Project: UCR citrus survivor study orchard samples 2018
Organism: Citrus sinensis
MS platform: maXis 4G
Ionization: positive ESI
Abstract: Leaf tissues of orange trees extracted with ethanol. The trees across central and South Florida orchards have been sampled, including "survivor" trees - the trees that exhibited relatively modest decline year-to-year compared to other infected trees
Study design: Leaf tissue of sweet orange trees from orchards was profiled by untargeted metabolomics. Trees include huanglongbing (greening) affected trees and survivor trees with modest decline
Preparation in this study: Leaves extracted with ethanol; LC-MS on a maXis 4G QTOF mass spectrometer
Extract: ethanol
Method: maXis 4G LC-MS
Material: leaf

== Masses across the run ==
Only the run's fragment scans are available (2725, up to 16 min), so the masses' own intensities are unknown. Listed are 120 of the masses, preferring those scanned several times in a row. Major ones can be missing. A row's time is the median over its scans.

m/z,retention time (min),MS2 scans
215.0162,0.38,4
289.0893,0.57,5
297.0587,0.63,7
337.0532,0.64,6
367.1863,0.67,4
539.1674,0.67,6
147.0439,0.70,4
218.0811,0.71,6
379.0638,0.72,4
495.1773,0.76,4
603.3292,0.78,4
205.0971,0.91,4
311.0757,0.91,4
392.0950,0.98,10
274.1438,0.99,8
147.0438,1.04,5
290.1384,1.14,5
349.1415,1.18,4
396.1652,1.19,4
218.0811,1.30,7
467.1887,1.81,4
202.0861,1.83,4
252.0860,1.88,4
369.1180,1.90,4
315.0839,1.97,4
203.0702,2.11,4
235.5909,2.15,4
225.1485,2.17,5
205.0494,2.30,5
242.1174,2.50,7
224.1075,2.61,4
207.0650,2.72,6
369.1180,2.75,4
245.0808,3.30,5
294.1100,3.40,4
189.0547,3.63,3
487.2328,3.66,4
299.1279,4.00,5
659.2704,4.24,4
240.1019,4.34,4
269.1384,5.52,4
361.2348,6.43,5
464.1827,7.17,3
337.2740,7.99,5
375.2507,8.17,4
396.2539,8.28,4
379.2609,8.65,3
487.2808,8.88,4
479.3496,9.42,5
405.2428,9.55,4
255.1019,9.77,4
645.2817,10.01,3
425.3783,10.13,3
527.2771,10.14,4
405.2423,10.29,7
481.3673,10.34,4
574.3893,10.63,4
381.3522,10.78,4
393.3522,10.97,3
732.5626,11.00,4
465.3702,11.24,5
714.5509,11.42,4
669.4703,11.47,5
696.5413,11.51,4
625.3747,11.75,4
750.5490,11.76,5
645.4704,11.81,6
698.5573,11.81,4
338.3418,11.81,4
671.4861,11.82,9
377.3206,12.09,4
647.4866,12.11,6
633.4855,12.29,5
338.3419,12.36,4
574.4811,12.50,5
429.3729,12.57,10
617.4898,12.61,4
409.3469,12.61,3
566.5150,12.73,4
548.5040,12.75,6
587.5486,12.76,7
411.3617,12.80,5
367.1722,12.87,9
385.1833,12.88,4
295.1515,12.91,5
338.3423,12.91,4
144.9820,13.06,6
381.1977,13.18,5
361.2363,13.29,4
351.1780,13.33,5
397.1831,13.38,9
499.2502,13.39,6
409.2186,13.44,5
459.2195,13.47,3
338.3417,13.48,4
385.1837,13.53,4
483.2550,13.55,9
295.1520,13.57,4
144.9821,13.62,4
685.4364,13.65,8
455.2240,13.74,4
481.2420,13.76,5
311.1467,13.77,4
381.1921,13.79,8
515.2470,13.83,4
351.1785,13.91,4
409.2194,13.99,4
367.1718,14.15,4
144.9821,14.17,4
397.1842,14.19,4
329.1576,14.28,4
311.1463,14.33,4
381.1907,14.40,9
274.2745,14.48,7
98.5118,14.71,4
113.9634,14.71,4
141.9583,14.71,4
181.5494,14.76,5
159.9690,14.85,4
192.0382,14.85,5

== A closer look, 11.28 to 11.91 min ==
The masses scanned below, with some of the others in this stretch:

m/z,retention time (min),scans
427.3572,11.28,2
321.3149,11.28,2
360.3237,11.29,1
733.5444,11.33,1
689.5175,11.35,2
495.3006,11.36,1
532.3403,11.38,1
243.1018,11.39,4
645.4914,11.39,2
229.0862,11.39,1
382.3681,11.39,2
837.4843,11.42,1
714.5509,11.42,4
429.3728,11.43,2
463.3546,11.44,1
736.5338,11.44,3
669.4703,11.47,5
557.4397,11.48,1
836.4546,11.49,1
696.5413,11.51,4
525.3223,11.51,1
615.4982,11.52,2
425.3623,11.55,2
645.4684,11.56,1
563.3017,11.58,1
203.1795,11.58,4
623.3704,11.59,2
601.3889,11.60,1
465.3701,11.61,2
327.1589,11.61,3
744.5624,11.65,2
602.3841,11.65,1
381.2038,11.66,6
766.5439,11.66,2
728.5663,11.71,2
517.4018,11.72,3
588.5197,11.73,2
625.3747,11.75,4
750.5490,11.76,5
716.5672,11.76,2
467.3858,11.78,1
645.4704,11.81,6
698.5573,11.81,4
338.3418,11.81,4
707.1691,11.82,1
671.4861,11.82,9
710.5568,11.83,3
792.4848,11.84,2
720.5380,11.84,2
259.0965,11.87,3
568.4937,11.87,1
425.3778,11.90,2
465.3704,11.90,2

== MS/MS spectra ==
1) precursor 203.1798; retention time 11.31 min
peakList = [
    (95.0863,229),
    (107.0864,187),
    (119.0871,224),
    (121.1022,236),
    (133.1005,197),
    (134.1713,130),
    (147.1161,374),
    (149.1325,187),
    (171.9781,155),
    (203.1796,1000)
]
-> Best ion formula, uncertain: C15H23+.

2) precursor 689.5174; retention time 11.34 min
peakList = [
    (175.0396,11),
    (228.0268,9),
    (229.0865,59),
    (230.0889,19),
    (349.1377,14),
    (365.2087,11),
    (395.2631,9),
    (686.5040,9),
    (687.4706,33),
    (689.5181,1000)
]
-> Unknown.

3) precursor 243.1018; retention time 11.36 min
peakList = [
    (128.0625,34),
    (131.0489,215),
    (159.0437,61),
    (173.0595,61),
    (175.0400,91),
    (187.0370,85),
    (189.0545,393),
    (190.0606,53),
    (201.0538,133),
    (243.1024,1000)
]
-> Composition C15H15O3+; not identified further. (p = 1.00). Likely class: Coumarins and derivatives.
Peak formulas, by exact mass:
243.1024 = precursor
201.0538 = C12H9O3+
189.0545 = C11H9O3+
173.0595 = C11H9O2+
159.0437 = C10H7O2+
131.0489 = C9H7O+

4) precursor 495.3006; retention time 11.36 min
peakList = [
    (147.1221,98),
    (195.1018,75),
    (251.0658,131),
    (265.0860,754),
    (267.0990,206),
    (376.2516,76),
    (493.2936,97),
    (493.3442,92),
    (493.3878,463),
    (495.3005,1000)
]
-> Composition C29H45NaO3P+; not identified further. This ion alone may not settle the call.

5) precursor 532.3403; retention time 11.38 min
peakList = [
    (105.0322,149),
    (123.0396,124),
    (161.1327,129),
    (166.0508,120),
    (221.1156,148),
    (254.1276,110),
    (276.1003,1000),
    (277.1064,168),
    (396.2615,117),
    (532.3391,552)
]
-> Small ions: 161.1327 C12H17+.

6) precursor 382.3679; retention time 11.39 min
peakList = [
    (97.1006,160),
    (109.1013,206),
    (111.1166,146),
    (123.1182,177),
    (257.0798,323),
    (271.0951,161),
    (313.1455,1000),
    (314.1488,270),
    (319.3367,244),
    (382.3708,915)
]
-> Small ions: 111.1166 C8H15+, 109.1013 C8H13+, 97.1006 C7H13+.

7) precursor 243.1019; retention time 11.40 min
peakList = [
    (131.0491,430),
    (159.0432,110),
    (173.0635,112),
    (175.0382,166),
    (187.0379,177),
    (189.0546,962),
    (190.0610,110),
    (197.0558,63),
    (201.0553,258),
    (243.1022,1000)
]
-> Composition C15H15O3+; not identified further. (p = 1.00). Likely class: Coumarins and derivatives.
Peak formulas, by exact mass:
243.1022 = precursor
201.0553 = C12H9O3+
189.0546 = C11H9O3+
187.0379 = C11H7O3+
175.0382 = C10H7O3+
159.0432 = C10H7O2+
131.0491 = C9H7O+

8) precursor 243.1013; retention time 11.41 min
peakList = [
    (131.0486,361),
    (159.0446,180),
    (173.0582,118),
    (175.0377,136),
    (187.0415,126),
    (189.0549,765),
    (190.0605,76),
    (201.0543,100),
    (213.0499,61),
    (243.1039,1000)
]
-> Formula candidates: C15H15O3+, score 0.83. Assuming C15H15O3+: assigned product ions: 201.0543 C12H9O3+, 189.0549 C11H9O3+, 159.0446 C10H7O2+, 131.0486 C9H7O+. Mass differences fit C3H6 to 201.0543, C5H8 to 175.0377.

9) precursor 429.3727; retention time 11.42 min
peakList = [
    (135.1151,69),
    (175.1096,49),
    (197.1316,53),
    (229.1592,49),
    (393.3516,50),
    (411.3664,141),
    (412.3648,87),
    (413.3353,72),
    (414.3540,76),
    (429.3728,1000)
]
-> Composition C29H49O2+; not identified further.

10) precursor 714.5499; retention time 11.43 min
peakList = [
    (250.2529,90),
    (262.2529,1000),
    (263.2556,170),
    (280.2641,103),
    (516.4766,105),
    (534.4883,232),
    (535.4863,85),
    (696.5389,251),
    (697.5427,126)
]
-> A weak lead: HexCer 34:2;O3, C40H75NO9, [M+H]+. (p = 0.53).
Peak formulas, by exact mass:
696.5389 = C40H74NO8+
535.4863 = C38H63O+
534.4883 = C34H64NO3+
516.4766 = C34H62NO2+
280.2641 = C18H34NO+
262.2529 = C18H32N+
250.2529 = C17H32N+

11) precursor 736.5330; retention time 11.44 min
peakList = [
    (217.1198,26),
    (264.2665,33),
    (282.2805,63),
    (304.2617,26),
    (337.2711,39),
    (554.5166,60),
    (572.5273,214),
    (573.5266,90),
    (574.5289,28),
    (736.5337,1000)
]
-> Comes out with scan 10, and together they fit one molecule, C40H75NO9, as [M+H]+ there and [M+Na]+ here. That would make the ion C40H75NNaO9+.

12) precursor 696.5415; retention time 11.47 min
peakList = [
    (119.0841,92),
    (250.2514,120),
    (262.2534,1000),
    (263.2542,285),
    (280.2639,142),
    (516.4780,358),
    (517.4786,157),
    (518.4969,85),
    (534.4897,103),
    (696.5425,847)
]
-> Comes out with scan 10, and the two masses fit one molecule, C40H75NO9, as [M+H]+ there and [M+H-H2O]+ here. So this ion is probably C40H74NO8+.
Peak formulas, by exact mass:
696.5425 = precursor
534.4897 = C34H64NO3+
516.4780 = C34H62NO2+
280.2639 = C18H34NO+
262.2534 = C18H32N+
250.2514 = C17H32N+

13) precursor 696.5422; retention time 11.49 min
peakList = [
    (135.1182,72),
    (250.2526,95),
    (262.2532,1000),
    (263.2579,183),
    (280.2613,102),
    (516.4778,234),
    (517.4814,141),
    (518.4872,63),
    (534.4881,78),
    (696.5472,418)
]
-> Elutes with scan 10, and together they fit one molecule, C40H75NO9, as [M+H]+ there and [M+H-H2O]+ here. That would make the ion C40H74NO8+.
Peak formulas, by exact mass:
696.5472 = precursor
534.4881 = C34H64NO3+
517.4814 = C31H65O5+
516.4778 = C34H62NO2+
262.2532 = C18H32N+
250.2526 = C17H32N+

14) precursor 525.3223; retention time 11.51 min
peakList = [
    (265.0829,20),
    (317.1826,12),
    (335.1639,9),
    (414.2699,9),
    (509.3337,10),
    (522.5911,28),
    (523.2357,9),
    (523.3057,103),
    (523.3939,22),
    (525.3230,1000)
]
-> No annotation.

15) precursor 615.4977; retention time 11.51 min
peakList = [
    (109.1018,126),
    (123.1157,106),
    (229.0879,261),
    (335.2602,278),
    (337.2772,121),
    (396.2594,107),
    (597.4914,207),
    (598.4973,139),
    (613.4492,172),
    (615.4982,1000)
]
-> Composition C39H67O5+; not identified further.

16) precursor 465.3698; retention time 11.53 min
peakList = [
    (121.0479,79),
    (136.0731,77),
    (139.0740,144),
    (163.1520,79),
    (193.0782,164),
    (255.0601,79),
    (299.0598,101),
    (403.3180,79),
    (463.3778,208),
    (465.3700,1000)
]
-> Unassigned.

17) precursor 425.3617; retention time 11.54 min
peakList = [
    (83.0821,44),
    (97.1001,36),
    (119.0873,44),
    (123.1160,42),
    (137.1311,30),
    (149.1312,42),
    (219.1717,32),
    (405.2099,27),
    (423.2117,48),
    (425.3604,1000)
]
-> Best ion formula, uncertain: C26H49O4+. A better scan would help confirm this.

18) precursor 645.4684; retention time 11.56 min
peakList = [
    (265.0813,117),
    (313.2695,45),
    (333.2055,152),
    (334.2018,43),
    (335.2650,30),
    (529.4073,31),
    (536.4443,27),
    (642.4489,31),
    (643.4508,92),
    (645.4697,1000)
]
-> Best ion formula, uncertain: C37H66NaO7+. A better scan would help confirm this.

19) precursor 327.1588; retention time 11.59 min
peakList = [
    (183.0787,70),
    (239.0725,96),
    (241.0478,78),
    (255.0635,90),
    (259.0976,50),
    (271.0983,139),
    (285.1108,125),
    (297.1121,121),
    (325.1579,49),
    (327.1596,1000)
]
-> Composition C20H23O4+; not identified further. A better scan would help confirm this.

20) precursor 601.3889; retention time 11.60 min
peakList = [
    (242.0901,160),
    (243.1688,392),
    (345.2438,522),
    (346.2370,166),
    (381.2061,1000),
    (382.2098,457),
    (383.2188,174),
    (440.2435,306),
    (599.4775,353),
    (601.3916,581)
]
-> Unknown.

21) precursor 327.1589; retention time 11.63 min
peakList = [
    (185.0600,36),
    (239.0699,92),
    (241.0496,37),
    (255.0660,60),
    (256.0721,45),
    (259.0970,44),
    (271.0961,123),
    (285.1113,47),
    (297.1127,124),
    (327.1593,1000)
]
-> Composition C20H23O4+; not identified further. (p = 1.00).
Peak formulas, by exact mass:
327.1593 = precursor
297.1127 = C18H17O4+
285.1113 = C17H17O4+
271.0961 = C16H15O4+
259.0970 = C15H15O4+
256.0721 = C15H12O4+•
255.0660 = C15H11O4+
241.0496 = C14H9O4+
239.0699 = C15H11O3+
185.0600 = C12H9O2+

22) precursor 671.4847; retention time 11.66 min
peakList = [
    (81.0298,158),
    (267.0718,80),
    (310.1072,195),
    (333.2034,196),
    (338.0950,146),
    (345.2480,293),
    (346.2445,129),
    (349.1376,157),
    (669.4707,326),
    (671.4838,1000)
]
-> Not annotated.

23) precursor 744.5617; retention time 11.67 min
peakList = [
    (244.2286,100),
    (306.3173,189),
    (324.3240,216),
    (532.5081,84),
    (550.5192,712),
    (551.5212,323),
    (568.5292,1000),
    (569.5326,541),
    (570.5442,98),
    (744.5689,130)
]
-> Likely formula C41H77NO10 ([M+H]+, ion C41H78NO10+). (p = 0.88). Likely class: Sphingolipids.
Peak formulas, by exact mass:
744.5689 = precursor
570.5442 = C35H72NO4+
568.5292 = C35H70NO4+
550.5192 = C35H68NO3+
532.5081 = C35H66NO2+
324.3240 = C21H42NO+

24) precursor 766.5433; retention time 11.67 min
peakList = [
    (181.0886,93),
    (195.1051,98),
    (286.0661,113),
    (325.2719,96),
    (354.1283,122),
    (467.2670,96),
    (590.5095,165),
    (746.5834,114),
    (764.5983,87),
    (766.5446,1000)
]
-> Elutes with scan 23, and together they fit one molecule, C41H77NO10, as [M+H]+ there and [M+Na]+ here. [M+Na]+ of C41H77NO10; a weak lead is CCCCCC=CCCCCCCCCCC(O)C(COC1OC(C(=O)O)C(O)C(O)C1O)NC(=O)C(O)CCCCCCCCCCCCCC or something close to it. This ion alone may not settle the call. (p = 0.51).
Peak formulas, by exact mass:
766.5446 = precursor
590.5095 = C35H69NNaO4+
181.0886 = C13H11N+•

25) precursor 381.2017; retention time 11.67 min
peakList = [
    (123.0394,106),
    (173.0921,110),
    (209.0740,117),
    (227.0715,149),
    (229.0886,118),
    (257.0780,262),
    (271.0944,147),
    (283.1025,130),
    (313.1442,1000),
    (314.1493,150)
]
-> Best ion formula, uncertain: C22H30NaO4+. A better scan would help confirm this.

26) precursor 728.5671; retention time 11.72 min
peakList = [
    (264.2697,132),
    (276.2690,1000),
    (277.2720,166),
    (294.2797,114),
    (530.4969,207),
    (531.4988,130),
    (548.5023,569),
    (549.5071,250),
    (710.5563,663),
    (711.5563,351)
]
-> [M+H]+ of HexCer 35:2;O3, C41H77NO9. (p = 0.97).
Peak formulas, by exact mass:
710.5563 = C41H76NO8+
548.5023 = C35H66NO3+
531.4988 = C32H67O5+
294.2797 = C19H36NO+
276.2690 = C19H34N+
264.2697 = C18H34N+

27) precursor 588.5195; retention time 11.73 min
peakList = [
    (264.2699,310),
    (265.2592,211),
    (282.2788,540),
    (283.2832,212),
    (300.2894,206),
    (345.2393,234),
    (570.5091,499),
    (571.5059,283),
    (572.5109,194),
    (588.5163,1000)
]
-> Best ion formula, uncertain: C34H70NO6+.

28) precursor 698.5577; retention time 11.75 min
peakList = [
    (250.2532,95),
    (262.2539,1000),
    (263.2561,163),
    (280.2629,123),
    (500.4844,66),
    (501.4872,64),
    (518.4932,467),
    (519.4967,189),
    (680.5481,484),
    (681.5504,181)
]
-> Likely formula C40H75NO8 ([M+H]+, ion C40H76NO8+). (p = 0.96). Likely class: Sphingolipids.
Peak formulas, by exact mass:
680.5481 = C40H74NO7+
518.4932 = C34H64NO2+
501.4872 = C31H65O4+
500.4844 = C34H62NO+
280.2629 = C18H34NO+
262.2539 = C18H32N+
250.2532 = C17H32N+

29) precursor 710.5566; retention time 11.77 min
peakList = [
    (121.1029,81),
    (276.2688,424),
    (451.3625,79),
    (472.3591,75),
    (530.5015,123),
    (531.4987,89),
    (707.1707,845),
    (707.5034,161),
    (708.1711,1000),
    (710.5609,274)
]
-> Composition C41H76NO8+; not identified further. A better scan would help confirm this. Much of the strong signal is not assigned to this ion.

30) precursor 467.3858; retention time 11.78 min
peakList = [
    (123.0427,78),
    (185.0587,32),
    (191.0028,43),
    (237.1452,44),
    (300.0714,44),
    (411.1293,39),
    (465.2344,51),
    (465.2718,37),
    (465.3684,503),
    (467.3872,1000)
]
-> Best ion formula, uncertain: C30H52NaO2+.

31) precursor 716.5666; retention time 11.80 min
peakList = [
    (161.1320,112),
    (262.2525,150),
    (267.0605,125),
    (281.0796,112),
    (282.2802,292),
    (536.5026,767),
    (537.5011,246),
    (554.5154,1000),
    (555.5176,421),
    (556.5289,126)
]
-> Likely formula C40H77NO9 ([M+H]+, ion C40H78NO9+). (p = 0.89). Likely class: Sphingolipids.
Peak formulas, by exact mass:
556.5289 = C34H70NO4+
554.5154 = C34H68NO4+
537.5011 = C38H65O+
536.5026 = C34H66NO3+
282.2802 = C18H36NO+
262.2525 = C18H32N+
161.1320 = C12H17+

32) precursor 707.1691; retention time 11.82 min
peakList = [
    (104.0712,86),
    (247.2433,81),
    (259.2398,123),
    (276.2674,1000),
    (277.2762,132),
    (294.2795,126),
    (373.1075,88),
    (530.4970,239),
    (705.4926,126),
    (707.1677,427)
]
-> Small ions: 104.0712 C4H10NO2+.

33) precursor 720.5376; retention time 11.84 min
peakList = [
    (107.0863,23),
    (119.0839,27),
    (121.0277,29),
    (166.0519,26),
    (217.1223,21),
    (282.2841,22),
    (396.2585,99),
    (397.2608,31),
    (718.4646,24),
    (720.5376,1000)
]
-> Appears at about the same time as scan 28, and the two masses fit one molecule, C40H75NO8, as [M+H]+ there and [M+Na]+ here. [M+Na]+ of HexCer 34:2;O2, C40H75NO8. This ion alone may not settle the call. (p = 0.93).
Peak formulas, by exact mass:
720.5376 = precursor
396.2585 = C18H38NO8+
217.1223 = C14H17O2+
121.0277 = C7H5O2+
107.0863 = C8H11+

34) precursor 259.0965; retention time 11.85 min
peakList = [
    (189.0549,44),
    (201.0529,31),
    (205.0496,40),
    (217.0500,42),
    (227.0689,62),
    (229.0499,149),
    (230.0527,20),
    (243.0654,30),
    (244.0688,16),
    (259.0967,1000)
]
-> Composition C15H15O4+; not identified further. (p = 1.00). Likely class: Coumarins and derivatives.
Peak formulas, by exact mass:
259.0967 = precursor
243.0654 = C14H11O4+
229.0499 = C13H9O4+
227.0689 = C14H11O3+
217.0500 = C12H9O4+
205.0496 = C11H9O4+
189.0549 = C11H9O3+

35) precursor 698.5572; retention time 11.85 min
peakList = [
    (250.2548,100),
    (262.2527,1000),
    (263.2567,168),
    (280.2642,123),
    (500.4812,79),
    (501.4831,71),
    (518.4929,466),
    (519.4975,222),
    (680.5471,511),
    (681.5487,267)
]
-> Elutes with scan 33, and the two masses fit one molecule, C40H75NO8, as [M+Na]+ there and [M+H]+ here. So this ion is probably C40H76NO8+.
Peak formulas, by exact mass:
680.5471 = C40H74NO7+
518.4929 = C34H64NO2+
500.4812 = C34H62NO+
280.2642 = C18H34NO+
262.2527 = C18H32N+

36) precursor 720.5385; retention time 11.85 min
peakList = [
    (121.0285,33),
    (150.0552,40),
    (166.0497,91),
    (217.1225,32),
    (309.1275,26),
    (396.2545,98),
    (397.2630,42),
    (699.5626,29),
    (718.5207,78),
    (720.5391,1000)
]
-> Appears at about the same time as scan 28, and together they fit one molecule, C40H75NO8, as [M+H]+ there and [M+Na]+ here. [M+Na]+ of HexCer 34:2;O2, C40H75NO8. This ion alone may not settle the call. (p = 0.90).
Peak formulas, by exact mass:
720.5391 = precursor
396.2545 = C25H34NO3+
217.1225 = C14H17O2+
166.0497 = C8H8NO3+
150.0552 = C8H8NO2+
121.0285 = C7H5O2+

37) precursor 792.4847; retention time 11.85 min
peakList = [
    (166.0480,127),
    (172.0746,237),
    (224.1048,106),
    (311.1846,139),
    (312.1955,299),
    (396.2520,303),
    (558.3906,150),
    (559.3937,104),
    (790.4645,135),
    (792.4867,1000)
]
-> Unknown.

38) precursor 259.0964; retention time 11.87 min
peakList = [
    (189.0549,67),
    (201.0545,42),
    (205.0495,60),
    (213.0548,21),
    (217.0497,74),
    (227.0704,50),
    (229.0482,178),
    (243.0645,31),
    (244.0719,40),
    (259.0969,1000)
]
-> Composition C15H15O4+; not identified further. (p = 1.00). Likely class: Coumarins and derivatives.
Peak formulas, by exact mass:
259.0969 = precursor
244.0719 = C14H12O4+•
243.0645 = C14H11O4+
229.0482 = C13H9O4+
227.0704 = C14H11O3+
217.0497 = C12H9O4+
213.0548 = C13H9O3+
205.0495 = C11H9O4+
201.0545 = C12H9O3+
189.0549 = C11H9O3+

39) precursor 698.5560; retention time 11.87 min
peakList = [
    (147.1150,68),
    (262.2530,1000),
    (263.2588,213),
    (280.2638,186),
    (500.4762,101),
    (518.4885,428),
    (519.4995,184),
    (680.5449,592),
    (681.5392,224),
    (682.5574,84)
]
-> Comes out with scan 33, and the two masses fit one molecule, C40H75NO8, as [M+Na]+ there and [M+H]+ here. So this ion is probably C40H76NO8+.
Peak formulas, by exact mass:
680.5449 = C40H74NO7+
280.2638 = C18H34NO+
262.2530 = C18H32N+

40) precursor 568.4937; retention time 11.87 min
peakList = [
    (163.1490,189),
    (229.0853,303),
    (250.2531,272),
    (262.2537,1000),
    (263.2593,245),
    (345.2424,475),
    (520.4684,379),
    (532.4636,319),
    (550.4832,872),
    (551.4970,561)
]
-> Composition C34H66NO5+; not identified further.

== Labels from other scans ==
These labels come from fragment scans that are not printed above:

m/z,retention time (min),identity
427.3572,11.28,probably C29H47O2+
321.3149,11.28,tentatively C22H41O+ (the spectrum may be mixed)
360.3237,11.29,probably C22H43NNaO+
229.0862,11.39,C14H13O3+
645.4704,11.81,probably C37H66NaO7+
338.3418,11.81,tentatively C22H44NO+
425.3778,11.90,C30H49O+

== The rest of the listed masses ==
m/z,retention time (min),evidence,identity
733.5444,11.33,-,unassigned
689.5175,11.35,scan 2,unassigned
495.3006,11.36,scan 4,probably C29H45NaO3P+
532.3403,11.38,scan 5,unassigned
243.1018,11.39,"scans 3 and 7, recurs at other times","C15H15O3+ (perhaps background, or a peak's tail)"
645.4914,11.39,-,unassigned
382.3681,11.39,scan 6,unassigned
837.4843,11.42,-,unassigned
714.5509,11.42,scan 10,"tentatively HexCer 34:2;O3, C40H75NO9 [M+H]+"
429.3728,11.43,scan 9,probably C29H49O2+
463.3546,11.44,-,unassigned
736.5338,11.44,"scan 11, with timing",probably [M+Na]+ of the molecule that gives 714.5509 (tentatively HexCer 34:2;O3)
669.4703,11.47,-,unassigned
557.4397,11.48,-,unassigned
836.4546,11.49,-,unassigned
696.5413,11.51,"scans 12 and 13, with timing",probably [M+H-H2O]+ of the molecule that gives 714.5509 (tentatively HexCer 34:2;O3)
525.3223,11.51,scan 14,unassigned
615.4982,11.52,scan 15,probably C39H67O5+
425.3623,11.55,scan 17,tentatively C26H49O4+
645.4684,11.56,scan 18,tentatively C37H66NaO7+
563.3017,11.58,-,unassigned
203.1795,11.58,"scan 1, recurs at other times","tentatively C15H23+ (perhaps background, or a peak's tail)"
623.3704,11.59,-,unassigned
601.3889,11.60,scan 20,unassigned
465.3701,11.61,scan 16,unassigned
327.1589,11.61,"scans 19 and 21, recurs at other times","probably C20H23O4+ (perhaps background, or a peak's tail)"
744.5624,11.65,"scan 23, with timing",probably [M+H]+ of the molecule that gives 766.5439 (C41H77NO10)
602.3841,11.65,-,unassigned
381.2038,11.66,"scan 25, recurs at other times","tentatively C22H30NaO4+ (perhaps background, or a peak's tail)"
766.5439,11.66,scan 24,"tentatively CCCCCC=CCCCCCCCCCC(O)C(COC1OC(C(=O)O)C(O)C(O)C1O)NC(=O)C(O)CCCCCCCCCCCCCC or an isomer, C41H77NO10 [M+Na]+"
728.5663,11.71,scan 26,"HexCer 35:2;O3, C41H77NO9 [M+H]+"
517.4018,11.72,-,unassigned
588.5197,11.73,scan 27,tentatively C34H70NO6+
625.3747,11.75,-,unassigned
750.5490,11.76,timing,probably [M+Na]+ of the molecule that gives 728.5663 (HexCer 35:2;O3)
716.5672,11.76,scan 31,probably C40H77NO9 [M+H]+
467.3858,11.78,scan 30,tentatively C30H52NaO2+
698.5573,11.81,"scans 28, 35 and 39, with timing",probably [M+H]+ of the molecule that gives 720.5380 (likely HexCer 34:2;O2)
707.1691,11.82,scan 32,unassigned
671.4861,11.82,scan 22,unassigned
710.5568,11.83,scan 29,probably C41H76NO8+ (the spectrum may be mixed)
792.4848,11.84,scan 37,unassigned
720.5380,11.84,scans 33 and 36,"likely HexCer 34:2;O2, C40H75NO8 [M+Na]+"
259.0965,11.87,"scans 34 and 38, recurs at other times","C15H15O4+ (perhaps background, or a peak's tail)"
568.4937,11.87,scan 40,probably C34H66NO5+
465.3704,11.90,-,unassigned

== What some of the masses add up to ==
- At 11.42 min, 3 masses probably come from one molecule, tentatively HexCer 34:2;O3 (C40H75NO9): 714.5509 [M+H]+, 736.5338 [M+Na]+ and 696.5413 [M+H-H2O]+.
- At 11.66 min, 2 masses probably come from one molecule, tentatively CCCCCC=CCCCCCCCCCC(O)C(COC1OC(C(=O)O)C(O)C(O)C1O)NC(=O)C(O)CCCCCCCCCCCCCC or an isomer (C41H77NO10): 766.5439 [M+Na]+ and 744.5624 [M+H]+.
- At 11.71 min, 2 masses probably come from one molecule, HexCer 35:2;O3 (C41H77NO9): 728.5663 [M+H]+ and 750.5490 [M+Na]+.
- At 11.84 min, 2 masses probably come from one molecule, likely HexCer 34:2;O2 (C40H75NO8): 720.5380 [M+Na]+ and 698.5573 [M+H]+.